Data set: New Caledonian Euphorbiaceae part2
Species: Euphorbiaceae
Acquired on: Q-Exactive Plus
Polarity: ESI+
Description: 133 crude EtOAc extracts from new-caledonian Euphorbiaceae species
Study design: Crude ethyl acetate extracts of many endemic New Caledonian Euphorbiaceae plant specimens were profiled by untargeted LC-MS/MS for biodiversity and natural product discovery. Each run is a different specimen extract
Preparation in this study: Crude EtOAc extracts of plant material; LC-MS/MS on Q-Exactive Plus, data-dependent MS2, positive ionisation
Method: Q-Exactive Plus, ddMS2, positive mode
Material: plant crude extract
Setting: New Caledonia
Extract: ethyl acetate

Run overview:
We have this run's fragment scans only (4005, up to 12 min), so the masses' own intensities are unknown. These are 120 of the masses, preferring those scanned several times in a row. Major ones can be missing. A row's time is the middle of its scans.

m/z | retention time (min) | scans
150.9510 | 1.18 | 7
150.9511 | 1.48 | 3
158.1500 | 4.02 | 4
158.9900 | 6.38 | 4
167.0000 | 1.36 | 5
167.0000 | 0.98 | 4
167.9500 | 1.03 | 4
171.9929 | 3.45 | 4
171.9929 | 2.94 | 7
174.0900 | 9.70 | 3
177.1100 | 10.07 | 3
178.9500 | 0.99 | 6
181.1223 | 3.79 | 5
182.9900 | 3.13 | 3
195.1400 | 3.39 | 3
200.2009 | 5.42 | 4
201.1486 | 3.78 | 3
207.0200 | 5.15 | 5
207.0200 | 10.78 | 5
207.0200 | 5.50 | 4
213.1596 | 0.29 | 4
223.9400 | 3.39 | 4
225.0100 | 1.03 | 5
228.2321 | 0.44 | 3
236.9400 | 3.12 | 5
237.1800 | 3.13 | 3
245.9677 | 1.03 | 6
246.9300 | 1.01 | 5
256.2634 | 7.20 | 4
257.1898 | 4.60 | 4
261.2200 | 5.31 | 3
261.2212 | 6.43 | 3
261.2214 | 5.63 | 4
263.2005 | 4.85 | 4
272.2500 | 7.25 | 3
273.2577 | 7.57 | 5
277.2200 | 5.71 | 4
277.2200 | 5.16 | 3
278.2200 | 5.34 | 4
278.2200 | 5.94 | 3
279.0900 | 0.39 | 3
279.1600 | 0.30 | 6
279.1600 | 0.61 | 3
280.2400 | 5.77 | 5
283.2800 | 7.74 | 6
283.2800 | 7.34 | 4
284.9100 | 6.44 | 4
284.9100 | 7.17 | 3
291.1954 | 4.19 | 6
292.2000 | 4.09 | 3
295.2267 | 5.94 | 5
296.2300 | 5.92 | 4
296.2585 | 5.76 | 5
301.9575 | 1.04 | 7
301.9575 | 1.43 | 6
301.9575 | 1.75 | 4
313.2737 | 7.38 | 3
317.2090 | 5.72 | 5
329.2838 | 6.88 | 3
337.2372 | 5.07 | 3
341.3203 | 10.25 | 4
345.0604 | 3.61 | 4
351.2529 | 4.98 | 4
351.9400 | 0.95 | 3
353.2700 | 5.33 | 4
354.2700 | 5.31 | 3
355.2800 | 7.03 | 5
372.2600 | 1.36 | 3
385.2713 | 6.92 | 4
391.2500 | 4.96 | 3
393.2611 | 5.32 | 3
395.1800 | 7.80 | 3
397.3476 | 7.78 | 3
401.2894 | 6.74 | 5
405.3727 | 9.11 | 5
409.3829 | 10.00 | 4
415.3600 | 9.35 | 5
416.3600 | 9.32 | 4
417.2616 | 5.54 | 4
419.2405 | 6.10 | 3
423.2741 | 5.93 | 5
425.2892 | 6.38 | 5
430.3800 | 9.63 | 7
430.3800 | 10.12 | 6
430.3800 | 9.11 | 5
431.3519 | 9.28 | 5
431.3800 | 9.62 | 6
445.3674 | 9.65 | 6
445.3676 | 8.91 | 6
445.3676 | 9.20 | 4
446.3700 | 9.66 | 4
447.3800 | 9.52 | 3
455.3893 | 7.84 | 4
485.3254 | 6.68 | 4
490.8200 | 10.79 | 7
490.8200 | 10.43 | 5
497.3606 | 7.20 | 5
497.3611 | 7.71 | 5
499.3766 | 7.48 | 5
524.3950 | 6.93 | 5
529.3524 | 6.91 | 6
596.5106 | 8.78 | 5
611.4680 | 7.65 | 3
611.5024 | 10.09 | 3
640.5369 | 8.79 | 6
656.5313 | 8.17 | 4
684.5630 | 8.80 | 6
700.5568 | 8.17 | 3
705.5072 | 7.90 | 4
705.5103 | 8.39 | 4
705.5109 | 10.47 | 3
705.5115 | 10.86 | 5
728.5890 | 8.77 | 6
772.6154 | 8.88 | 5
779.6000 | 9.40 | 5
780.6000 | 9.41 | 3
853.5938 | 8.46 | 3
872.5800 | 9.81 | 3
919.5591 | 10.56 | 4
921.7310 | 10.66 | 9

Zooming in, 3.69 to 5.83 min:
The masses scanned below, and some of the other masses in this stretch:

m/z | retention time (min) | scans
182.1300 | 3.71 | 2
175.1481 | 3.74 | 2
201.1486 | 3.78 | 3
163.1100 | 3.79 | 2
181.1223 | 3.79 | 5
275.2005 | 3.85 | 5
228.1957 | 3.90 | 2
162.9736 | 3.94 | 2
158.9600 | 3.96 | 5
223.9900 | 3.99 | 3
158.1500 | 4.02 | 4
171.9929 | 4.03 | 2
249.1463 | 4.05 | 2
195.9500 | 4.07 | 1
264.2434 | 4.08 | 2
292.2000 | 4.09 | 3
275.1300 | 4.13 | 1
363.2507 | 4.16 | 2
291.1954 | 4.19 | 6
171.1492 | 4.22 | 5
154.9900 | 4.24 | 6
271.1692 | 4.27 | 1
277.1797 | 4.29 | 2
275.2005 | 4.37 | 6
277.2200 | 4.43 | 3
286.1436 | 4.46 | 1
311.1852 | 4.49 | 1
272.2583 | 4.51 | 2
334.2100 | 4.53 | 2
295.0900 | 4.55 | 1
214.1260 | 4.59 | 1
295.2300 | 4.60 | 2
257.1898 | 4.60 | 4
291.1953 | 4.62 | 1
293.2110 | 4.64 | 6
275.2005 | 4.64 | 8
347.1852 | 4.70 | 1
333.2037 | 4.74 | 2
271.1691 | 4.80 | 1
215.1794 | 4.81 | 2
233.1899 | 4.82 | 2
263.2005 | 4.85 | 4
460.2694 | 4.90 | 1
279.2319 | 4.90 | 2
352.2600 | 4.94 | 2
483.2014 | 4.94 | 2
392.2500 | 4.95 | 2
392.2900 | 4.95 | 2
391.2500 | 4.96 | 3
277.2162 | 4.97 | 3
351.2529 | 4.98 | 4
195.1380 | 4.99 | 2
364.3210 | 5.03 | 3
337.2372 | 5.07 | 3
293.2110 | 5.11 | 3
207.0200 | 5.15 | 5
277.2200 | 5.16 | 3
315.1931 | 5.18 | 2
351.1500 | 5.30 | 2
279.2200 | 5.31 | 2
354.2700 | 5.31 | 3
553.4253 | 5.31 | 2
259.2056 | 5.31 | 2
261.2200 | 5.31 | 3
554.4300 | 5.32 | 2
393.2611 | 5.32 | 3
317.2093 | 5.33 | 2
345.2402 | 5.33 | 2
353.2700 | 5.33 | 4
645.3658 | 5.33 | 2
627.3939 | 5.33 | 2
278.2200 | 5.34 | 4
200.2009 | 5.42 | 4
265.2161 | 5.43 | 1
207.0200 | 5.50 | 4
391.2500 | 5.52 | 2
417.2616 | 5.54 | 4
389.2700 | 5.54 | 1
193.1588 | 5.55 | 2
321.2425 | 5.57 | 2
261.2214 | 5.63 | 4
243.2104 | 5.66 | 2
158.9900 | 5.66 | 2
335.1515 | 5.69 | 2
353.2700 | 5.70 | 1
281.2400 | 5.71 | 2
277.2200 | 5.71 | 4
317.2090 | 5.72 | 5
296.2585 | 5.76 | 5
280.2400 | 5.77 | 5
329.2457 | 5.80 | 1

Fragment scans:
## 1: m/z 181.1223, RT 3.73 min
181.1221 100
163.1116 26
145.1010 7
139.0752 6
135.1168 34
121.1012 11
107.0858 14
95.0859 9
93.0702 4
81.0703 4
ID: Dihydroactinidiolide, C11H16O2, [M+H]+, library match (level 2). SMILES CC1(C)CCCC2(C)OC(=O)C=C12 Isomers are not excluded. Compound class: Organoheterocyclic compounds / Benzofurans.
Peaks: 181.1221 precursor; 163.1116 C11H15O+ (H2O lost); 145.1010 C11H13+ (2 H2O lost); 139.0752 C8H11O2+ (C3H6 lost); 107.0858 C8H11+ (C3H6O2 lost); 95.0859 C7H11+ (C4H6O2 lost); 93.0702 C7H9+ (C4H8O2 lost); 81.0703 C6H9+

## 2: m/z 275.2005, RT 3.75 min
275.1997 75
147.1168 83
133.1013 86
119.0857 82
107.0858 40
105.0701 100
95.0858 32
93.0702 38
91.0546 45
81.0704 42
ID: C18H28O3, seen as [M+H-H2O]+: FA 18:4;O. Compound class: fatty acid.
Peaks: 275.1997 precursor; 147.1168 C11H15+; 119.0857 C9H11+; 107.0858 C8H11+; 105.0701 C8H9+; 95.0858 C7H11+; 93.0702 C7H9+; 91.0546 C7H7+; 81.0704 C6H9+

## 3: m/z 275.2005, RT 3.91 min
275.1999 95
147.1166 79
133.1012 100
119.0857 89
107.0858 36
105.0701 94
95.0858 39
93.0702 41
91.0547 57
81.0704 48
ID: FA 18:4;O, C18H28O3, [M+H-H2O]+ (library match). The places of the oxygens and of any double bond are not determined. Class: fatty acid.
Peaks: 275.1999 precursor; 147.1166 C11H15+; 119.0857 C9H11+; 107.0858 C8H11+; 105.0701 C8H9+; 95.0858 C7H11+; 93.0702 C7H9+; 91.0547 C7H7+; 81.0704 C6H9+

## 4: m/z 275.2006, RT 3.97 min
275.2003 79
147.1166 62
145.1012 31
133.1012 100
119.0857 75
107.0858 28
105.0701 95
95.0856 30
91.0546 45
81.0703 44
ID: C18H28O3, seen as [M+H-H2O]+: FA 18:4;O. (fatty acid).
Peaks: 275.2003 precursor; 147.1166 C11H15+; 145.1012 C11H13+; 119.0857 C9H11+; 107.0858 C8H11+; 105.0701 C8H9+; 95.0856 C7H11+; 91.0546 C7H7+; 81.0703 C6H9+

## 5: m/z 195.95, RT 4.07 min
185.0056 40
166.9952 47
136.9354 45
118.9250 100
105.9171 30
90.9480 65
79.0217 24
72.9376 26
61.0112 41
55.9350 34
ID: Likely inorganic or metal-containing ion. (p = 0.80)

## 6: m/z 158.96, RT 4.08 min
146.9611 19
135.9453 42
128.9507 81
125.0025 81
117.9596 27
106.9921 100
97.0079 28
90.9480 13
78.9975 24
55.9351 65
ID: Likely inorganic or metal-containing ion. (p = 0.80)

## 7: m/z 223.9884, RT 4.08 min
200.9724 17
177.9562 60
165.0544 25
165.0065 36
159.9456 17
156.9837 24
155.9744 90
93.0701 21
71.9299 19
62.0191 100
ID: Probably not a sample metabolite as such: iron adduct ion, FeC7H8N2O3+. (p = 0.94)

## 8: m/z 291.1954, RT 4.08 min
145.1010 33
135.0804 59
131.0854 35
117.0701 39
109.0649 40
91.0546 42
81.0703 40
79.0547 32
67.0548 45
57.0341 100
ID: Fragments with one fitting formula: 145.1010 C11H13+, 135.0804 C9H11O+, 131.0854 C10H11+, 117.0701 C9H9+, 109.0649 C7H9O+, 91.0546 C7H7+, 81.0703 C6H9+, 79.0547 C6H7+, 67.0548 C5H7+. Possible markers: 91.0546 (benzyl or tropylium).

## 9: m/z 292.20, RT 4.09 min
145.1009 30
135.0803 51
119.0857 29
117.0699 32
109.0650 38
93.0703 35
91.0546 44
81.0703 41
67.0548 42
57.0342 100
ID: Fragments with one fitting formula: 135.0803 C9H11O+, 117.0699 C9H9+, 109.0650 C7H9O+, 93.0703 C7H9+, 91.0546 C7H7+, 81.0703 C6H9+. Possible markers: 91.0546 (benzyl or tropylium).

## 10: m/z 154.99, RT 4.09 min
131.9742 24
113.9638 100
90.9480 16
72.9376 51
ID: Likely inorganic or metal-containing ion. (p = 0.80)

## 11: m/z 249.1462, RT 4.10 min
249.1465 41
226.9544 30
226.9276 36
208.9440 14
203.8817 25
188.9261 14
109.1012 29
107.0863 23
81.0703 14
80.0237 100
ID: Fragments with one fitting formula: 109.1012 C8H13+, 81.0703 C6H9+.

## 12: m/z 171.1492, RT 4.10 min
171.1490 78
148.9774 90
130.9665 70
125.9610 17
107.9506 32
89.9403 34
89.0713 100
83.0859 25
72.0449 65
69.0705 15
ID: Fragments with one fitting formula: 89.0713 C3H9N2O+, 83.0859 C6H11+, 72.0449 C3H6NO+.

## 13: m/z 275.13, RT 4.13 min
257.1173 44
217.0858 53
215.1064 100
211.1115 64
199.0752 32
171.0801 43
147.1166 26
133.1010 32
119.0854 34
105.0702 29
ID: Probably not a sample metabolite as such: calcium adduct ion, CaC13H24O2Na+. (p = 0.61)

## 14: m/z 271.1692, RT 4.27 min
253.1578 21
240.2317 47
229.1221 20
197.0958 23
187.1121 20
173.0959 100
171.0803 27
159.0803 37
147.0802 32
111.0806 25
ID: Fragments with one fitting formula: 173.0959 C12H13O+, 171.0803 C12H11O+, 159.0803 C11H11O+, 111.0806 C7H11O+.

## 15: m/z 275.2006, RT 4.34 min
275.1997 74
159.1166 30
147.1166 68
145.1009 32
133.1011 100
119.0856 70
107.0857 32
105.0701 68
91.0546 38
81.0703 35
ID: Lipid FA 18:4;O (C18H28O3, [M+H-H2O]+), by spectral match. Class: fatty acid.
Peaks: 275.1997 precursor; 159.1166 C12H15+; 147.1166 C11H15+; 145.1009 C11H13+; 119.0856 C9H11+; 107.0857 C8H11+; 105.0701 C8H9+; 91.0546 C7H7+; 81.0703 C6H9+

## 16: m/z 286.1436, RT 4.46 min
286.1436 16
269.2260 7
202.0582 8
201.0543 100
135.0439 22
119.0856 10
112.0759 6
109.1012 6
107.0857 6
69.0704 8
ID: Fragments with one fitting formula: 119.0856 C9H11+, 112.0759 C6H10NO+, 109.1012 C8H13+, 107.0857 C8H11+, 69.0704 C5H9+.

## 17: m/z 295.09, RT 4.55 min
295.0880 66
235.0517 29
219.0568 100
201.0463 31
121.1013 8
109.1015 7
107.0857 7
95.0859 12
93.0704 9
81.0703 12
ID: Fragments with one fitting formula: 95.0859 C7H11+, 93.0704 C7H9+, 81.0703 C6H9+.

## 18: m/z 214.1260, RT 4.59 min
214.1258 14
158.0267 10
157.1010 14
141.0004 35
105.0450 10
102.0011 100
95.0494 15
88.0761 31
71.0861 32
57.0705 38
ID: Fragments with one fitting formula: 95.0494 C6H7O+, 88.0761 C4H10NO+, 71.0861 C5H11+.

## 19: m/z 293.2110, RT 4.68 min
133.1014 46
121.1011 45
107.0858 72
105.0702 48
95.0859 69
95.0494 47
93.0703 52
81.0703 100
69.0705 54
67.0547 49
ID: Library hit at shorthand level: FA 18:3;O2 | C18H30O4 | [M+H-H2O]+. The places of the oxygens and of any double bond are not determined. (fatty acid).
Peaks: 107.0858 C8H11+; 105.0702 C8H9+; 95.0859 C7H11+; 95.0494 C6H7O+; 93.0703 C7H9+; 81.0703 C6H9+; 69.0705 C5H9+; 67.0547 C5H7+

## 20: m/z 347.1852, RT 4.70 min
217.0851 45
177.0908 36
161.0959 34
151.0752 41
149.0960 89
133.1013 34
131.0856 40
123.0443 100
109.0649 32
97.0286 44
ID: Fragments with one fitting formula: 149.0960 C10H13O+, 131.0856 C10H11+, 123.0443 C7H7O2+, 109.0649 C7H9O+, 97.0286 C5H5O2+.

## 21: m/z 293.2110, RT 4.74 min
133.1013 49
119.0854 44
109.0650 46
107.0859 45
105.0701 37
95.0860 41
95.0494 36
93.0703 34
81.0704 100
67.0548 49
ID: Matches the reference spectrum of FA 18:3;O2: C18H30O4, ion [M+H-H2O]+. Only the carbons, unsaturation and extra oxygens of the chain are known. Class: fatty acid.
Peaks: 119.0854 C9H11+; 109.0650 C7H9O+; 107.0859 C8H11+; 105.0701 C8H9+; 95.0860 C7H11+; 95.0494 C6H7O+; 93.0703 C7H9+; 81.0704 C6H9+; 67.0548 C5H7+

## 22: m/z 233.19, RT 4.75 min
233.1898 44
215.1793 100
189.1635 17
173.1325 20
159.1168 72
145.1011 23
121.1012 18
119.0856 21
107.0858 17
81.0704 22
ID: Sclareolide, C16H26O2, [M+H-H2O]+, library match (level 2). SMILES CC1(C)CCCC2(C)C1CCC1(C)OC(=O)CC12. Class: Organoheterocyclic compounds / Naphthofurans.
Peaks: 233.1898 precursor; 215.1793 C16H23+ (H2O lost); 189.1635 C14H21+ (C2H4O lost); 173.1325 C13H17+ (C3H8O lost); 159.1168 C12H15+ (C4H10O lost); 145.1011 C11H13+ (C5H12O lost); 119.0856 C9H11+; 107.0858 C8H11+; 81.0704 C6H9+

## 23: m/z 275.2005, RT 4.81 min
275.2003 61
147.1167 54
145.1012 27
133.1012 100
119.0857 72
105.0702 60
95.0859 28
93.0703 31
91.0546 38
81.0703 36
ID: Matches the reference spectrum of FA 18:4;O: C18H28O3, ion [M+H-H2O]+. The places of the oxygens and of any double bond are not determined. Compound class: fatty acid.
Peaks: 275.2003 precursor; 147.1167 C11H15+; 145.1012 C11H13+; 119.0857 C9H11+; 105.0702 C8H9+; 95.0859 C7H11+; 93.0703 C7H9+; 91.0546 C7H7+; 81.0703 C6H9+

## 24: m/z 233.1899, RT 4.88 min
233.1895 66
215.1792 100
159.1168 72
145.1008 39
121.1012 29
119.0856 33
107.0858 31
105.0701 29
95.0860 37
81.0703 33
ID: Fragments with one fitting formula: 159.1168 C12H15+, 119.0856 C9H11+, 107.0858 C8H11+, 105.0701 C8H9+, 95.0860 C7H11+, 81.0703 C6H9+.

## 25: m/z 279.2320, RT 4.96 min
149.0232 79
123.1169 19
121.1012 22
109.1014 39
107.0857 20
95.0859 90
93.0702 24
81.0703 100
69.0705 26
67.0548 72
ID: C18H32O3, seen as [M+H-H2O]+: FA 18:2;O. Only the carbons, unsaturation and extra oxygens of the chain are known. (fatty acid).
Peaks: 123.1169 C9H15+; 109.1014 C8H13+; 107.0857 C8H11+; 95.0859 C7H11+; 93.0702 C7H9+; 81.0703 C6H9+; 69.0705 C5H9+; 67.0548 C5H7+

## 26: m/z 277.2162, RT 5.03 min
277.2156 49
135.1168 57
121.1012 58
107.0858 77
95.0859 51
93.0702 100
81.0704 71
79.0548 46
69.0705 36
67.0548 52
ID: Lipid FA 18:3;O (C18H30O3, [M+H-H2O]+), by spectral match. Only the carbons, unsaturation and extra oxygens of the chain are known. Class: fatty acid.
Peaks: 277.2156 precursor; 107.0858 C8H11+; 95.0859 C7H11+; 93.0702 C7H9+; 81.0704 C6H9+; 79.0548 C6H7+; 69.0705 C5H9+; 67.0548 C5H7+

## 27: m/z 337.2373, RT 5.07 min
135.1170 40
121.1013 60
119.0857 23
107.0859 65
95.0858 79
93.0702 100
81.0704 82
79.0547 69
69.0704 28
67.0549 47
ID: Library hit: Prostaglandin H1; C20H34O5; [M+H-H2O]+; CCCCCC(O)C=CC1C2CC(OO2)C1CCCCCCC(=O)O. Class: Lipids and lipid-like molecules > Fatty Acyls.
Peaks: 119.0857 C9H11+; 107.0859 C8H11+; 95.0858 C7H11+; 93.0702 C7H9+; 81.0704 C6H9+; 79.0547 C6H7+; 69.0704 C5H9+; 67.0549 C5H7+

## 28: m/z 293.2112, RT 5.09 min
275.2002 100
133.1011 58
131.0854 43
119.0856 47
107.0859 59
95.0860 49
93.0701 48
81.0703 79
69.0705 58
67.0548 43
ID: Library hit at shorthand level: FA 18:2;O3 | C18H32O5 | [M+H-2H2O]+. Compound class: fatty acid.
Peaks: 275.2002 C18H27O2+ (H2O lost); 131.0854 C10H11+; 119.0856 C9H11+; 107.0859 C8H11+; 95.0860 C7H11+; 93.0701 C7H9+; 81.0703 C6H9+; 69.0705 C5H9+; 67.0548 C5H7+

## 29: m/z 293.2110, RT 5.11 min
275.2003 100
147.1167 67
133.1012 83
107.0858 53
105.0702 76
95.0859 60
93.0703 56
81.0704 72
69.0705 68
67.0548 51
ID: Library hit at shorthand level: FA 18:2;O3 | C18H32O5 | [M+H-2H2O]+. Class: fatty acid.
Peaks: 275.2003 C18H27O2+ (H2O lost); 147.1167 C11H15+; 107.0858 C8H11+; 105.0702 C8H9+; 95.0859 C7H11+; 93.0703 C7H9+; 81.0704 C6H9+; 69.0705 C5H9+; 67.0548 C5H7+

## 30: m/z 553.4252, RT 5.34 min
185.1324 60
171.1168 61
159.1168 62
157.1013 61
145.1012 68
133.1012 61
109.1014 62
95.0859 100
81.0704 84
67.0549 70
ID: Fragments with one fitting formula: 171.1168 C13H15+, 159.1168 C12H15+, 157.1013 C12H13+, 145.1012 C11H13+, 109.1014 C8H13+, 95.0859 C7H11+, 81.0704 C6H9+.

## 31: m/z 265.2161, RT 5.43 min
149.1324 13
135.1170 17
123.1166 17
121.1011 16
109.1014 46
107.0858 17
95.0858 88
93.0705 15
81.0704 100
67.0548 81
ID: C17H30O3, seen as [M+H-H2O]+: FA 17:2;O. The places of the oxygens and of any double bond are not determined. Compound class: fatty acid.
Peaks: 149.1324 C11H17+; 123.1166 C9H15+; 109.1014 C8H13+; 107.0858 C8H11+; 95.0858 C7H11+; 93.0705 C7H9+; 81.0704 C6H9+; 67.0548 C5H7+

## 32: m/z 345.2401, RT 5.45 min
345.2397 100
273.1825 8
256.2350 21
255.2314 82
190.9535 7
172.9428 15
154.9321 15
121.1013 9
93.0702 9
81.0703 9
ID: Fragments with one fitting formula: 93.0702 C7H9+, 81.0703 C6H9+.

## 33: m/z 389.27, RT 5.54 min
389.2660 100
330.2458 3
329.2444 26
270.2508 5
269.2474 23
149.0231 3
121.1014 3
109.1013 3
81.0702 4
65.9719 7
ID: Fragments with one fitting formula: 149.0231 C8H5O3+, 109.1013 C8H13+, 81.0702 C6H9+.

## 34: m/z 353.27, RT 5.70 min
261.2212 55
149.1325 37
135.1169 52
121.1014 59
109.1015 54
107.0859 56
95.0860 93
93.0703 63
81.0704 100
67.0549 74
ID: Fragments with one fitting formula: 149.1325 C11H17+, 109.1015 C8H13+, 107.0859 C8H11+, 95.0860 C7H11+, 93.0703 C7H9+, 81.0704 C6H9+.

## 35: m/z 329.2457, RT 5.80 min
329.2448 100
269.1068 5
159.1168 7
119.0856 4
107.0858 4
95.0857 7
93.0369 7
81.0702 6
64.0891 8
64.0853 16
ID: Fragments with one fitting formula: 159.1168 C12H15+, 119.0856 C9H11+, 107.0858 C8H11+, 95.0857 C7H11+, 81.0702 C6H9+.

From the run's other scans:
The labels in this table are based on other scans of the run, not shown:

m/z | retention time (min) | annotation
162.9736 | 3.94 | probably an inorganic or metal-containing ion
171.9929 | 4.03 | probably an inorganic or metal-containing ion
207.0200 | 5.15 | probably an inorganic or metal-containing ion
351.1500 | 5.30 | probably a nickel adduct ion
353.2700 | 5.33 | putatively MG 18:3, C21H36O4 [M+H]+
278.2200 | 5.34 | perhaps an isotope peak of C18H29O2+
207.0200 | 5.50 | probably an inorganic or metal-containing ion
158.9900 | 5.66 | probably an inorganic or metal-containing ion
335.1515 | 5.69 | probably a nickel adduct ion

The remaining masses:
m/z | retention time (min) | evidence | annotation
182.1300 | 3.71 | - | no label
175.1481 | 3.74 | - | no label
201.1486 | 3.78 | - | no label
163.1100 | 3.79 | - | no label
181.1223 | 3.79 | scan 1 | putatively Dihydroactinidiolide, C11H16O2 [M+H]+
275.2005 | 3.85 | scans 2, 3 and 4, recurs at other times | putatively FA 18:4;O, C18H28O3 [M+H-H2O]+ (perhaps background, or a peak's tail)
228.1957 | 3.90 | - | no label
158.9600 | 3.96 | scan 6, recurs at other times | probably an inorganic or metal-containing ion (perhaps background, or a peak's tail)
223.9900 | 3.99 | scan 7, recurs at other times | probably an iron adduct ion (perhaps background, or a peak's tail)
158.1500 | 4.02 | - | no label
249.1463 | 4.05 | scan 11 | no label
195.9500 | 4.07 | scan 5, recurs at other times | probably an inorganic or metal-containing ion (perhaps background, or a peak's tail)
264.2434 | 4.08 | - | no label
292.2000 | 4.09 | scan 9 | no label
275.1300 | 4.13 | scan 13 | probably a calcium adduct ion
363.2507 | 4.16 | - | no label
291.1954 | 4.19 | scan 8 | no label
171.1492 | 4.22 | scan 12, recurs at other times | no label (perhaps background, or a peak's tail)
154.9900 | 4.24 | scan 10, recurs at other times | probably an inorganic or metal-containing ion (perhaps background, or a peak's tail)
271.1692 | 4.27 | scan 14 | no label
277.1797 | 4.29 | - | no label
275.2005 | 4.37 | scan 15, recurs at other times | putatively FA 18:4;O, C18H28O3 [M+H-H2O]+ (perhaps background, or a peak's tail)
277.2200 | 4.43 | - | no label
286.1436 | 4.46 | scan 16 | no label
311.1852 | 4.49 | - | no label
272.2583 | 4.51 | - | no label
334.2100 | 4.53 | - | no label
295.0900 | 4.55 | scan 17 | no label
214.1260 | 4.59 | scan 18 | no label
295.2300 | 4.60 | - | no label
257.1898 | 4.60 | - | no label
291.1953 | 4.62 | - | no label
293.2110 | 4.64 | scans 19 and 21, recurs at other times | putatively FA 18:3;O2, C18H30O4 [M+H-H2O]+ (perhaps background, or a peak's tail)
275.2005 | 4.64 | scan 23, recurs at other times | putatively FA 18:4;O, C18H28O3 [M+H-H2O]+ (perhaps background, or a peak's tail)
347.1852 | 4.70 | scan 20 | no label
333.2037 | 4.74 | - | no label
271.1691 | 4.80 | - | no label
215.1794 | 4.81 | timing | probably [M+H-2H2O]+ of the molecule that gives 233.1899 (putatively Sclareolide)
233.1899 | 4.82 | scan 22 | putatively Sclareolide, C16H26O2 [M+H-H2O]+
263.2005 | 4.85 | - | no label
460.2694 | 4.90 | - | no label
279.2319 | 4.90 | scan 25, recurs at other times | putatively FA 18:2;O, C18H32O3 [M+H-H2O]+ (perhaps background, or a peak's tail)
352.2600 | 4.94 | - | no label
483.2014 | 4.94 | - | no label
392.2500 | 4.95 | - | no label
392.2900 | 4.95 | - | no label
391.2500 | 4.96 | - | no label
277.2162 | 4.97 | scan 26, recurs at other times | putatively FA 18:3;O, C18H30O3 [M+H-H2O]+ (perhaps background, or a peak's tail)
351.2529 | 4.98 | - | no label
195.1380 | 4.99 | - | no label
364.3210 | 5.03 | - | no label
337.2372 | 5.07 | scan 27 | putatively Prostaglandin H1, C20H34O5 [M+H-H2O]+
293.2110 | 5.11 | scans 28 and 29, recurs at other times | putatively FA 18:2;O3, C18H32O5 [M+H-2H2O]+ (perhaps background, or a peak's tail)
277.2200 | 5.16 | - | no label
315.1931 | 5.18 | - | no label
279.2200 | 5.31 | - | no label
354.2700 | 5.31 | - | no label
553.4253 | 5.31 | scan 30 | no label
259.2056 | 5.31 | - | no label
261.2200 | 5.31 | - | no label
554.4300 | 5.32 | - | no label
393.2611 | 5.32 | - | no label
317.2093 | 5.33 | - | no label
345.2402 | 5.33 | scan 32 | no label
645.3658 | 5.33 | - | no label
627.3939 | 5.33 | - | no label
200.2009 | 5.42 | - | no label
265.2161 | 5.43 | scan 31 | putatively FA 17:2;O, C17H30O3 [M+H-H2O]+
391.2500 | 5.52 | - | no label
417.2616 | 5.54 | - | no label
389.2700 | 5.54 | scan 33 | no label
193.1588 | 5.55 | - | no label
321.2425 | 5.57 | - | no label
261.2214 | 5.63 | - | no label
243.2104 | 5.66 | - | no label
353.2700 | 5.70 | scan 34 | no label
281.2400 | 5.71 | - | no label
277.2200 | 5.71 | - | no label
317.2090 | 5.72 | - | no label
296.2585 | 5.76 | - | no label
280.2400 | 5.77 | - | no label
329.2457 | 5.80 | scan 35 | no label

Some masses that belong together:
- At 4.82 min, 2 masses probably come from one molecule, putatively Sclareolide (C16H26O2): 233.1899 [M+H-H2O]+ and 215.1794 [M+H-2H2O]+.